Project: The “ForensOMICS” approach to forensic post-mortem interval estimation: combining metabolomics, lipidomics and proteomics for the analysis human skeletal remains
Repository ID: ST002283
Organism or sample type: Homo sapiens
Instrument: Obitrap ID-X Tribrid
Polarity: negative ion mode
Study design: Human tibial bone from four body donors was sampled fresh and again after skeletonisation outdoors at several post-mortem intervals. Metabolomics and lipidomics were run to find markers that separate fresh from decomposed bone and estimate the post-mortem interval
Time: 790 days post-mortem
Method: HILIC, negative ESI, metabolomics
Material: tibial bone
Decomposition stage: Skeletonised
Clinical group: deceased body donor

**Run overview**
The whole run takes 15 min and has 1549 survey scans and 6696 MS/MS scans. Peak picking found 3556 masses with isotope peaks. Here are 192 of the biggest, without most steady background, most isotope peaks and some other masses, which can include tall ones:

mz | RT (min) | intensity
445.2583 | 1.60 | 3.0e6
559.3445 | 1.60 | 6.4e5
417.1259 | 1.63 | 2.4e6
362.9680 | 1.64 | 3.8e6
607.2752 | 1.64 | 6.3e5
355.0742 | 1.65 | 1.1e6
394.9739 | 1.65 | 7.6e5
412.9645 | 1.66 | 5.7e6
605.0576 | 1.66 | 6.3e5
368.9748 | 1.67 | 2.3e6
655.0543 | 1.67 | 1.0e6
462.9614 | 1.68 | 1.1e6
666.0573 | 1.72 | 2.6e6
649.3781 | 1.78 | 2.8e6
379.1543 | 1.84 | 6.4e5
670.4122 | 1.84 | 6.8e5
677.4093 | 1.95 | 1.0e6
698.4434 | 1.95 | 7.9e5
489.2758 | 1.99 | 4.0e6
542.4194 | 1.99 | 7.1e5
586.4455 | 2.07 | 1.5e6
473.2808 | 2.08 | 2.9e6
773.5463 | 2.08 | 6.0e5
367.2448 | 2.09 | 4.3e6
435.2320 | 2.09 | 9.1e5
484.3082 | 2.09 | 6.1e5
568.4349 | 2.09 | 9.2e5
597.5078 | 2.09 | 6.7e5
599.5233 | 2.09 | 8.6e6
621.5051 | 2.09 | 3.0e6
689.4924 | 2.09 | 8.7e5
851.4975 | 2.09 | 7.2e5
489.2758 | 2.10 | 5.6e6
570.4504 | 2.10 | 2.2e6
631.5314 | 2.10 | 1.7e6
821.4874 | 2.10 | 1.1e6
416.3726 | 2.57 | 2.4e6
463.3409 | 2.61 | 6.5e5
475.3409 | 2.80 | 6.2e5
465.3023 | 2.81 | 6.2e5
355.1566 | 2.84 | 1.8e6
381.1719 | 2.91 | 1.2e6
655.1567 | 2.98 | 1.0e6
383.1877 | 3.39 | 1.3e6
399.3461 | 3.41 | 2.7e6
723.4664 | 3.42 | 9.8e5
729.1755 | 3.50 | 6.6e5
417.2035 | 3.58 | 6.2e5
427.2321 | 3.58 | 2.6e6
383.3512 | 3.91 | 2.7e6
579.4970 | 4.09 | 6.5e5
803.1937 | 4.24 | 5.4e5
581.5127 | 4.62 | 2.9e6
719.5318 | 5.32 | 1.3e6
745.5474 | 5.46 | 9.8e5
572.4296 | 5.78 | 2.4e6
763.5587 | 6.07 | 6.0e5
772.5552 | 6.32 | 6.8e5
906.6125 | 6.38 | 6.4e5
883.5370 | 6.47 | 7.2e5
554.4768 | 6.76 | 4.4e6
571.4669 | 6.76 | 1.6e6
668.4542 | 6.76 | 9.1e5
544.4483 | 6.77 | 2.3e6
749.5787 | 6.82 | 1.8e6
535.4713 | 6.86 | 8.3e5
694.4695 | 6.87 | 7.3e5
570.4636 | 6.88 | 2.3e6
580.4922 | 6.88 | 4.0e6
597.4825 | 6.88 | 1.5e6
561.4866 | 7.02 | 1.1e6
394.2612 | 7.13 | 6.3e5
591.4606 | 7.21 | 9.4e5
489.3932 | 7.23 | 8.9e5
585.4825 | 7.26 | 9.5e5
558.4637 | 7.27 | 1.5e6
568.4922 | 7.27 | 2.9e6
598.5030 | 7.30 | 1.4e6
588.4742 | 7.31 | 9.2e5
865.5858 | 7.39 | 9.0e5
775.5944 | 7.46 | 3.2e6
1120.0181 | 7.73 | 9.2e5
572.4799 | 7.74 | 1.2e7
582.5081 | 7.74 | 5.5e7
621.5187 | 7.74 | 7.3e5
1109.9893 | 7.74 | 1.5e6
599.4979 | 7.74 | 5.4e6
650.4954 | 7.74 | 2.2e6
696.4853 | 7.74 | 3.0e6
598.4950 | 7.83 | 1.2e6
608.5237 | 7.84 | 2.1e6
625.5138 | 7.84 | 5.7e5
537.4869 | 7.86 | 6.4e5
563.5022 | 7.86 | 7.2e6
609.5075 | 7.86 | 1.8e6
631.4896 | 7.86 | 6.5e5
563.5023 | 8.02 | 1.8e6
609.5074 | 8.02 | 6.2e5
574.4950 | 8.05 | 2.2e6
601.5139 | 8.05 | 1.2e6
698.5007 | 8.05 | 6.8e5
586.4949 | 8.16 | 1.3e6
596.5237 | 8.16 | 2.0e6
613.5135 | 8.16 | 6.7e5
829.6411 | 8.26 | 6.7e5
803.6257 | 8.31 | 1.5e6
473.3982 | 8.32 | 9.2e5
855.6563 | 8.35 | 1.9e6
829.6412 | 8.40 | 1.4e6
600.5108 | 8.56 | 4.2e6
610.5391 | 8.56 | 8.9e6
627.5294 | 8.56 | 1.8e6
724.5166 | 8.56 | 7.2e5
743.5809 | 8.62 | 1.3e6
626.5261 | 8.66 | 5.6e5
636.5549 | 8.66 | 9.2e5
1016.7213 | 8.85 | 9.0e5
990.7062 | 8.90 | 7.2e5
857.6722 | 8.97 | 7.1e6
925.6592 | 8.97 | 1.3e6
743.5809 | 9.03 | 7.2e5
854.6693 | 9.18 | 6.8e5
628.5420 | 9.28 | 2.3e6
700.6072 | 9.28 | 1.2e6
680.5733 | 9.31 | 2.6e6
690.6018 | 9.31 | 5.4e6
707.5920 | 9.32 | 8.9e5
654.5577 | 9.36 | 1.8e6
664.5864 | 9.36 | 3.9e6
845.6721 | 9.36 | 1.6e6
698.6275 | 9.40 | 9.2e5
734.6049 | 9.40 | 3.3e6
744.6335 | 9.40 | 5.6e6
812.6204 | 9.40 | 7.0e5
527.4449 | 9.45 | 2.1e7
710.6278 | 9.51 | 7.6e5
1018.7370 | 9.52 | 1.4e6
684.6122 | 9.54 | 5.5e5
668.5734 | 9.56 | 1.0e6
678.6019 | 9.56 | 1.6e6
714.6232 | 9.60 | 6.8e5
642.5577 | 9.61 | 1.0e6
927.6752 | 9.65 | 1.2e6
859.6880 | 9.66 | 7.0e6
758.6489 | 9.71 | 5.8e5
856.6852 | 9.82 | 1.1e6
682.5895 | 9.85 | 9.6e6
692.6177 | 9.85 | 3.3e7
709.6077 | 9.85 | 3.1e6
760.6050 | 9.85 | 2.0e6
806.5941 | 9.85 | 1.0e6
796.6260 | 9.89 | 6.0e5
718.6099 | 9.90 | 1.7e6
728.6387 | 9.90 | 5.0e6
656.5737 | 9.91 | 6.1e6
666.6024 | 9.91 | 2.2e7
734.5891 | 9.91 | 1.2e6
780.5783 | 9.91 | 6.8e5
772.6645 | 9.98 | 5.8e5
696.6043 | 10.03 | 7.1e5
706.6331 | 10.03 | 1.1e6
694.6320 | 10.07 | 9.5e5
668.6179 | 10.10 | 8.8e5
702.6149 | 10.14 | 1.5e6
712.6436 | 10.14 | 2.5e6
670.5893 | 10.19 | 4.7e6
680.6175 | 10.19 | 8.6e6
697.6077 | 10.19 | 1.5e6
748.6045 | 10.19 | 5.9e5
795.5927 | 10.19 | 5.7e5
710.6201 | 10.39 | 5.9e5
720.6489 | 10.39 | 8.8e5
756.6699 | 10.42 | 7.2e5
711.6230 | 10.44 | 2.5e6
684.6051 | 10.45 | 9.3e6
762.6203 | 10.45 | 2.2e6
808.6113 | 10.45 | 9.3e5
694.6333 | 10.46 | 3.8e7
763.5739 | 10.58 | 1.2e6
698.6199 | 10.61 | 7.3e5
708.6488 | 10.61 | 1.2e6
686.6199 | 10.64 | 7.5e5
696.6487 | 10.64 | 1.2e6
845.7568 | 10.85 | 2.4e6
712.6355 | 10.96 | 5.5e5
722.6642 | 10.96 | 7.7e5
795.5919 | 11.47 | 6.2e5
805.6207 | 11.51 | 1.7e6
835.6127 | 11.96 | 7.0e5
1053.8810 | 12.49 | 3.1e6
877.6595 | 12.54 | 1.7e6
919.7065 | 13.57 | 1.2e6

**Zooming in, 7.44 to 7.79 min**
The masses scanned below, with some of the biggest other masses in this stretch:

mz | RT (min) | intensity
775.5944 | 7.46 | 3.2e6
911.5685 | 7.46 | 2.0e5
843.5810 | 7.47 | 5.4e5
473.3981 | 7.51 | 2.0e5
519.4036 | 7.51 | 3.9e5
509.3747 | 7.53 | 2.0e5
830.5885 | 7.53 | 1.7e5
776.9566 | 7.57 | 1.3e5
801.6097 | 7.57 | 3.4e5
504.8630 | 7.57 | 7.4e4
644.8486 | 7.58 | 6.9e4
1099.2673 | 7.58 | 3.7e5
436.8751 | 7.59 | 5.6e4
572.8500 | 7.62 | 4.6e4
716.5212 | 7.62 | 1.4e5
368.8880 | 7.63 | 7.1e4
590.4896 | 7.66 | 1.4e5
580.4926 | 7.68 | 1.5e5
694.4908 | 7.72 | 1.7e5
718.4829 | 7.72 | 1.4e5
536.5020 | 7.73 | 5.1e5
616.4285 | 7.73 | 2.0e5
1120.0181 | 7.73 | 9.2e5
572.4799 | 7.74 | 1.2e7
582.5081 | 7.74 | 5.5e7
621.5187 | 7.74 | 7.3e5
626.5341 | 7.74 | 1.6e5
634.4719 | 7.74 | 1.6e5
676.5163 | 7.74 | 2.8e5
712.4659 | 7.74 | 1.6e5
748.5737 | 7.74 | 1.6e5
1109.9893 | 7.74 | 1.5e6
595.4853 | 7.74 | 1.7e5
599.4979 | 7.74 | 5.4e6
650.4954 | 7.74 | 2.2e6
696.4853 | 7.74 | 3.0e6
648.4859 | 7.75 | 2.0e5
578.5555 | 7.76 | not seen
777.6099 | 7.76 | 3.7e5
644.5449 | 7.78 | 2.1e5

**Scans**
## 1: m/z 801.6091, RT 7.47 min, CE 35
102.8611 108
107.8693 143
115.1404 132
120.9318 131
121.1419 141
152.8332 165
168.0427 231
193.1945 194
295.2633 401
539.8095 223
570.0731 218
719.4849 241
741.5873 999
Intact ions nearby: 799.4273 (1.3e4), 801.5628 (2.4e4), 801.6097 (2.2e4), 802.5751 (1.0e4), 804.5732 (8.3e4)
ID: Losses from the precursor: C2H4O2 to 741.5873. Likely the lipid SM 38:2;O2 (C43H85N2O6P, [M+HCOO]-). A better scan would help confirm this. (p = 0.74) The spectrum may be mixed.

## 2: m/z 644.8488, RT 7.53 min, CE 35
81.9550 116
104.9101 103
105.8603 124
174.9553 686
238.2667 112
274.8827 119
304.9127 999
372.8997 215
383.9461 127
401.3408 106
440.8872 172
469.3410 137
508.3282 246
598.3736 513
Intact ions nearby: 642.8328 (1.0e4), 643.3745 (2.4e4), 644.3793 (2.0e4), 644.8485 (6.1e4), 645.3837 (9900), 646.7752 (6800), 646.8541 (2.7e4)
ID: Reads as inorganic or metal-containing ion. (p = 0.80)

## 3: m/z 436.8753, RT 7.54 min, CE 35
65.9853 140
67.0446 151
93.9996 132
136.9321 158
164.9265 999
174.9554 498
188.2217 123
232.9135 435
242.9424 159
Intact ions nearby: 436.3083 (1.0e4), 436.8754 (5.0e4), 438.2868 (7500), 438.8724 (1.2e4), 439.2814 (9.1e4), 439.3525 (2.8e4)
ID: Reads as inorganic or metal-containing ion. (p = 0.80)

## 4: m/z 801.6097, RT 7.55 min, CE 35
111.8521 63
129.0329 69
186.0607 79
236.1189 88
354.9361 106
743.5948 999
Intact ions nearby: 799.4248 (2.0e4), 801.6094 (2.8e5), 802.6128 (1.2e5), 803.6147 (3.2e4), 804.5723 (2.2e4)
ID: Tentatively the lipid PE-Cer 40:2;O2 (C42H83N2O6P, [M+CH3COO]-). A better scan would help confirm this. (p = 0.63)

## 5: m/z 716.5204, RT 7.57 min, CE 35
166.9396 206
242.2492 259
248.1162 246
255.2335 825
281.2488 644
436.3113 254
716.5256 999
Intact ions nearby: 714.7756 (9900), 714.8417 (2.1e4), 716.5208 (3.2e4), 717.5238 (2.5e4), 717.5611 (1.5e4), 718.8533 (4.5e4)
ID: Assigned product ions: 281.2488 C18H33O2-, 255.2335 C16H31O2-, 242.2492 C15H32NO-, 166.9396 C2O7P-. Likely the lipid PE 34:1 (C39H76NO8P, [M-H]-). (p = 0.75)

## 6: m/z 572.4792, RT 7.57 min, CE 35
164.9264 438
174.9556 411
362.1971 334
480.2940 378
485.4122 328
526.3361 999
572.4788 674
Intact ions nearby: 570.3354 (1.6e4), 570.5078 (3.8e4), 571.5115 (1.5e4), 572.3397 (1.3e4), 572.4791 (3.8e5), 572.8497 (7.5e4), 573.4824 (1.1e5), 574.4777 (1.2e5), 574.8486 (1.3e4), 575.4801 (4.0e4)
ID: Ion formula probably C34H67ClNO3-. This ion alone may not settle the call. Much of the strong signal is not assigned to this ion.

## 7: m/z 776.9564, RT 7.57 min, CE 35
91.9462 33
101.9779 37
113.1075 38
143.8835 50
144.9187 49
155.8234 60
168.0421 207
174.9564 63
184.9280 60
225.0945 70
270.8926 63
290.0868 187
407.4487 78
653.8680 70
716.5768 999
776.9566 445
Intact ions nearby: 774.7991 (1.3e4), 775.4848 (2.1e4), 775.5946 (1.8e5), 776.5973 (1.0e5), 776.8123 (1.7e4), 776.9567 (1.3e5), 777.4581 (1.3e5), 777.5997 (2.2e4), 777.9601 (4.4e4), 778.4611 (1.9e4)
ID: Reads as multiply charged ion. This ion alone may not settle the call. (p = 0.90) The spectrum may be mixed.

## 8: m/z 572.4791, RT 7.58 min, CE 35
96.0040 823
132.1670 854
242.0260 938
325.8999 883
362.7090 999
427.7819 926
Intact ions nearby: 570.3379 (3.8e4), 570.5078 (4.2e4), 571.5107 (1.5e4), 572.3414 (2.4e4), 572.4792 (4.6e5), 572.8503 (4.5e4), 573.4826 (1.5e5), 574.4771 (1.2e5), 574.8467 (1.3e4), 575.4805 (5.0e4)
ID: Ion formula probably C34H67ClNO3-. This ion alone may not settle the call. Much of the strong signal is not assigned to this ion.

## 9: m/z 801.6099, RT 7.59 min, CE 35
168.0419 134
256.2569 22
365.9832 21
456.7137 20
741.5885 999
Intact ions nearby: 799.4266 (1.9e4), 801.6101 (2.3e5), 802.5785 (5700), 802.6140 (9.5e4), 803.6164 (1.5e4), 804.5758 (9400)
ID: [M+HCOO]- of SM 38:2;O2, C43H85N2O6P (rule-based lipid annotation). Only the total of carbons and double bonds is known.

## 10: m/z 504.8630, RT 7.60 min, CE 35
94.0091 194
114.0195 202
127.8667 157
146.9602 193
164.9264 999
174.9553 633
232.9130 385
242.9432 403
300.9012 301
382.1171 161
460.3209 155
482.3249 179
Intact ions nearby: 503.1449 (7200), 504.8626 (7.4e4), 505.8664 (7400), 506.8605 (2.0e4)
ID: Reads as inorganic or metal-containing ion. (p = 0.80)

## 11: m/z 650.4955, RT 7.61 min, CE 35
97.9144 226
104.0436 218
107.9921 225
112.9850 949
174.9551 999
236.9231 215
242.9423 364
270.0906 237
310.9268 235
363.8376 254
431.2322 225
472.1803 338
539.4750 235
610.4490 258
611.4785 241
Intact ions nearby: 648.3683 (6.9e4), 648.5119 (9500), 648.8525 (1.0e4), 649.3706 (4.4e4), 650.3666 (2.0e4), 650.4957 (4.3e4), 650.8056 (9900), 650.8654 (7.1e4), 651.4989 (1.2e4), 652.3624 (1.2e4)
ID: Appears at about the same time as scan 6, and the two masses fit one molecule, C34H67NO3, as [M+Cl]- there and [M+CF3COO]- here. From this scan alone: Ion formula probably C36H69NNaO7-. This ion alone may not settle the call. Much of the strong signal is not assigned to this ion. The spectrum may be mixed.

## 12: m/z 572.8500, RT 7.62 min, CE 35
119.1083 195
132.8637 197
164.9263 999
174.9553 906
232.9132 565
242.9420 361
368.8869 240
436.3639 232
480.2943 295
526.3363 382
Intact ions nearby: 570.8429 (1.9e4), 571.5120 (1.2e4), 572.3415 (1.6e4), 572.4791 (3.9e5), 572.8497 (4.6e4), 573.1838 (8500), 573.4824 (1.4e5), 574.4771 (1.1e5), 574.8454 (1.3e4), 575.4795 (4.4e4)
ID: Reads as inorganic or metal-containing ion. (p = 0.80) The spectrum may be mixed.

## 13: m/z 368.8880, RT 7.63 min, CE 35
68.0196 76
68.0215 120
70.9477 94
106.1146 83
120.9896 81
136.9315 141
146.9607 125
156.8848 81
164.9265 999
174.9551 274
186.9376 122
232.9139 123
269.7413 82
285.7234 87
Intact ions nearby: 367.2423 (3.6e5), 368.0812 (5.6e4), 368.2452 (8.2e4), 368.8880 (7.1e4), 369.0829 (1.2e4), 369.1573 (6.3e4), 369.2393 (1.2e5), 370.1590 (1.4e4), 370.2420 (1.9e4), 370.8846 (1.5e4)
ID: Reads as inorganic or metal-containing ion. (p = 0.80) The spectrum may be mixed.

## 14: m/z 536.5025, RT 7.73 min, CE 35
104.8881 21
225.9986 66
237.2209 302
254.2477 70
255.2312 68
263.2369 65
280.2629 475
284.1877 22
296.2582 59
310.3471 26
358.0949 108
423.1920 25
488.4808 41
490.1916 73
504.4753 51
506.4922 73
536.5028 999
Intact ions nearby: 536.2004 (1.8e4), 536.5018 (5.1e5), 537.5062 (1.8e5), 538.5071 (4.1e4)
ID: Comes out with scan 6, and together they fit one molecule, C34H67NO3, as [M+Cl]- there and [M-H]- here. Fragment formulas: 280.2629 C18H34NO-, 237.2209 C16H29O-. Lipid Cer 34:1;O2 (C34H67NO3, [M-H]-), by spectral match. Sum composition; the individual chains are not resolved.

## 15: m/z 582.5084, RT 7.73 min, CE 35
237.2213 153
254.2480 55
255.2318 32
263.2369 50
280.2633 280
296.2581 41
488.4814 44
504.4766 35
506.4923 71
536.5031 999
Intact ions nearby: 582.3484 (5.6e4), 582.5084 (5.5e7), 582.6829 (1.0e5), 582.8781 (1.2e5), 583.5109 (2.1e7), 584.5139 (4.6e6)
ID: Elutes with scan 14, and the two masses fit one molecule, C34H67NO3, as [M-H]- there and [M+HCOO]- here. So this ion is probably C35H68NO5-.

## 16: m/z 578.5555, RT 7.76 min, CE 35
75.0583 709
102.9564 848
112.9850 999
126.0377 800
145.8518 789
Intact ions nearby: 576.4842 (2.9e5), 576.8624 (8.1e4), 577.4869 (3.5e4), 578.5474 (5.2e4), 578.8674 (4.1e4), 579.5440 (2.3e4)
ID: Reads as inorganic or metal-containing ion. (p = 0.65)

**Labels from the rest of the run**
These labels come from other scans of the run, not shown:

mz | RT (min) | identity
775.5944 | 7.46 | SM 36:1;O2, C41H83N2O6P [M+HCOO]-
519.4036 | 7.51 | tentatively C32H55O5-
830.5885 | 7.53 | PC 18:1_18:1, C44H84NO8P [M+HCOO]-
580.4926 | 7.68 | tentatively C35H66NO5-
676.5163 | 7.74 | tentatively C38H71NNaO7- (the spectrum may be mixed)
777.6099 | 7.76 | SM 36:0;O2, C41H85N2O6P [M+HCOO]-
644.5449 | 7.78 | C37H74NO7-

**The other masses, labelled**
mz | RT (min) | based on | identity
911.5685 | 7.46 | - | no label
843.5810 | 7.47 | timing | probably [M+HCOO+HCOONa]- of the molecule that gives 775.5944 (SM 36:1;O2)
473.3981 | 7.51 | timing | probably [M-H]- of the molecule that gives 519.4036 (tentatively C31H54O3)
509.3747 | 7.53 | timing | probably [M+Cl]- of the molecule that gives 519.4036 (tentatively C31H54O3)
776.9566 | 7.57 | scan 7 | probably a multiply charged ion
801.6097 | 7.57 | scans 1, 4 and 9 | likely SM 38:2;O2, C43H85N2O6P [M+HCOO]- (the spectrum may be mixed)
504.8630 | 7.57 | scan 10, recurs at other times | probably an inorganic or metal-containing ion (perhaps background, or a peak's tail)
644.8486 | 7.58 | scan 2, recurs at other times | probably an inorganic or metal-containing ion (perhaps background, or a peak's tail)
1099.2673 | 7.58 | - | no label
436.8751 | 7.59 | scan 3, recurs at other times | probably an inorganic or metal-containing ion (perhaps background, or a peak's tail)
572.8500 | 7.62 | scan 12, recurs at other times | probably an inorganic or metal-containing ion (perhaps background, or a peak's tail)
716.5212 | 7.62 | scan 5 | likely PE 34:1, C39H76NO8P [M-H]-
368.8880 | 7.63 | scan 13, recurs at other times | probably an inorganic or metal-containing ion (perhaps background, or a peak's tail)
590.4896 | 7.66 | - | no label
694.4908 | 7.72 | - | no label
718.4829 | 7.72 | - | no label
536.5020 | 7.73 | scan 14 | putatively Cer 34:1;O2, C34H67NO3 [M-H]-
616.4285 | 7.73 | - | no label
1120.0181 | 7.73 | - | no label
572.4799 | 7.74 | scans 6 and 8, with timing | probably [M+Cl]- of the molecule that gives 536.5020 (putatively Cer 34:1;O2)
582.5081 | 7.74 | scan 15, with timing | probably [M+HCOO]- of the molecule that gives 536.5020 (putatively Cer 34:1;O2)
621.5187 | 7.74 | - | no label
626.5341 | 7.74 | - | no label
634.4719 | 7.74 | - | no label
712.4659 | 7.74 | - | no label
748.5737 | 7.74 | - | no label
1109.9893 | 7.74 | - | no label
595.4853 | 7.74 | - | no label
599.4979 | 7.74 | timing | probably [M+NO3]- of the molecule that gives 536.5020 (putatively Cer 34:1;O2)
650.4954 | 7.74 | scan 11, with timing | tentatively C36H69NNaO7- (the spectrum may be mixed), though it may just be [M+CF3COO]- of the molecule that gives 536.5020 (putatively Cer 34:1;O2)
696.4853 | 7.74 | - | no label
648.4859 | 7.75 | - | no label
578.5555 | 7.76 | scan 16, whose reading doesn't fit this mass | no label

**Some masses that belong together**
- At 7.46 min, 2 masses probably come from one molecule, SM 36:1;O2 (C41H83N2O6P): 775.5944 [M+HCOO]- and 843.5810 [M+HCOO+HCOONa]-.
- At 7.51 min, 3 masses probably come from one molecule, C31H54O3: 519.4036 [M+HCOO]-, 473.3981 [M-H]- and 509.3747 [M+Cl]-.
- At 7.73 min, 4 masses probably come from one molecule, putatively Cer 34:1;O2 (C34H67NO3): 536.5020 [M-H]-, 582.5081 [M+HCOO]-, 572.4799 [M+Cl]- and 599.4979 [M+NO3]-.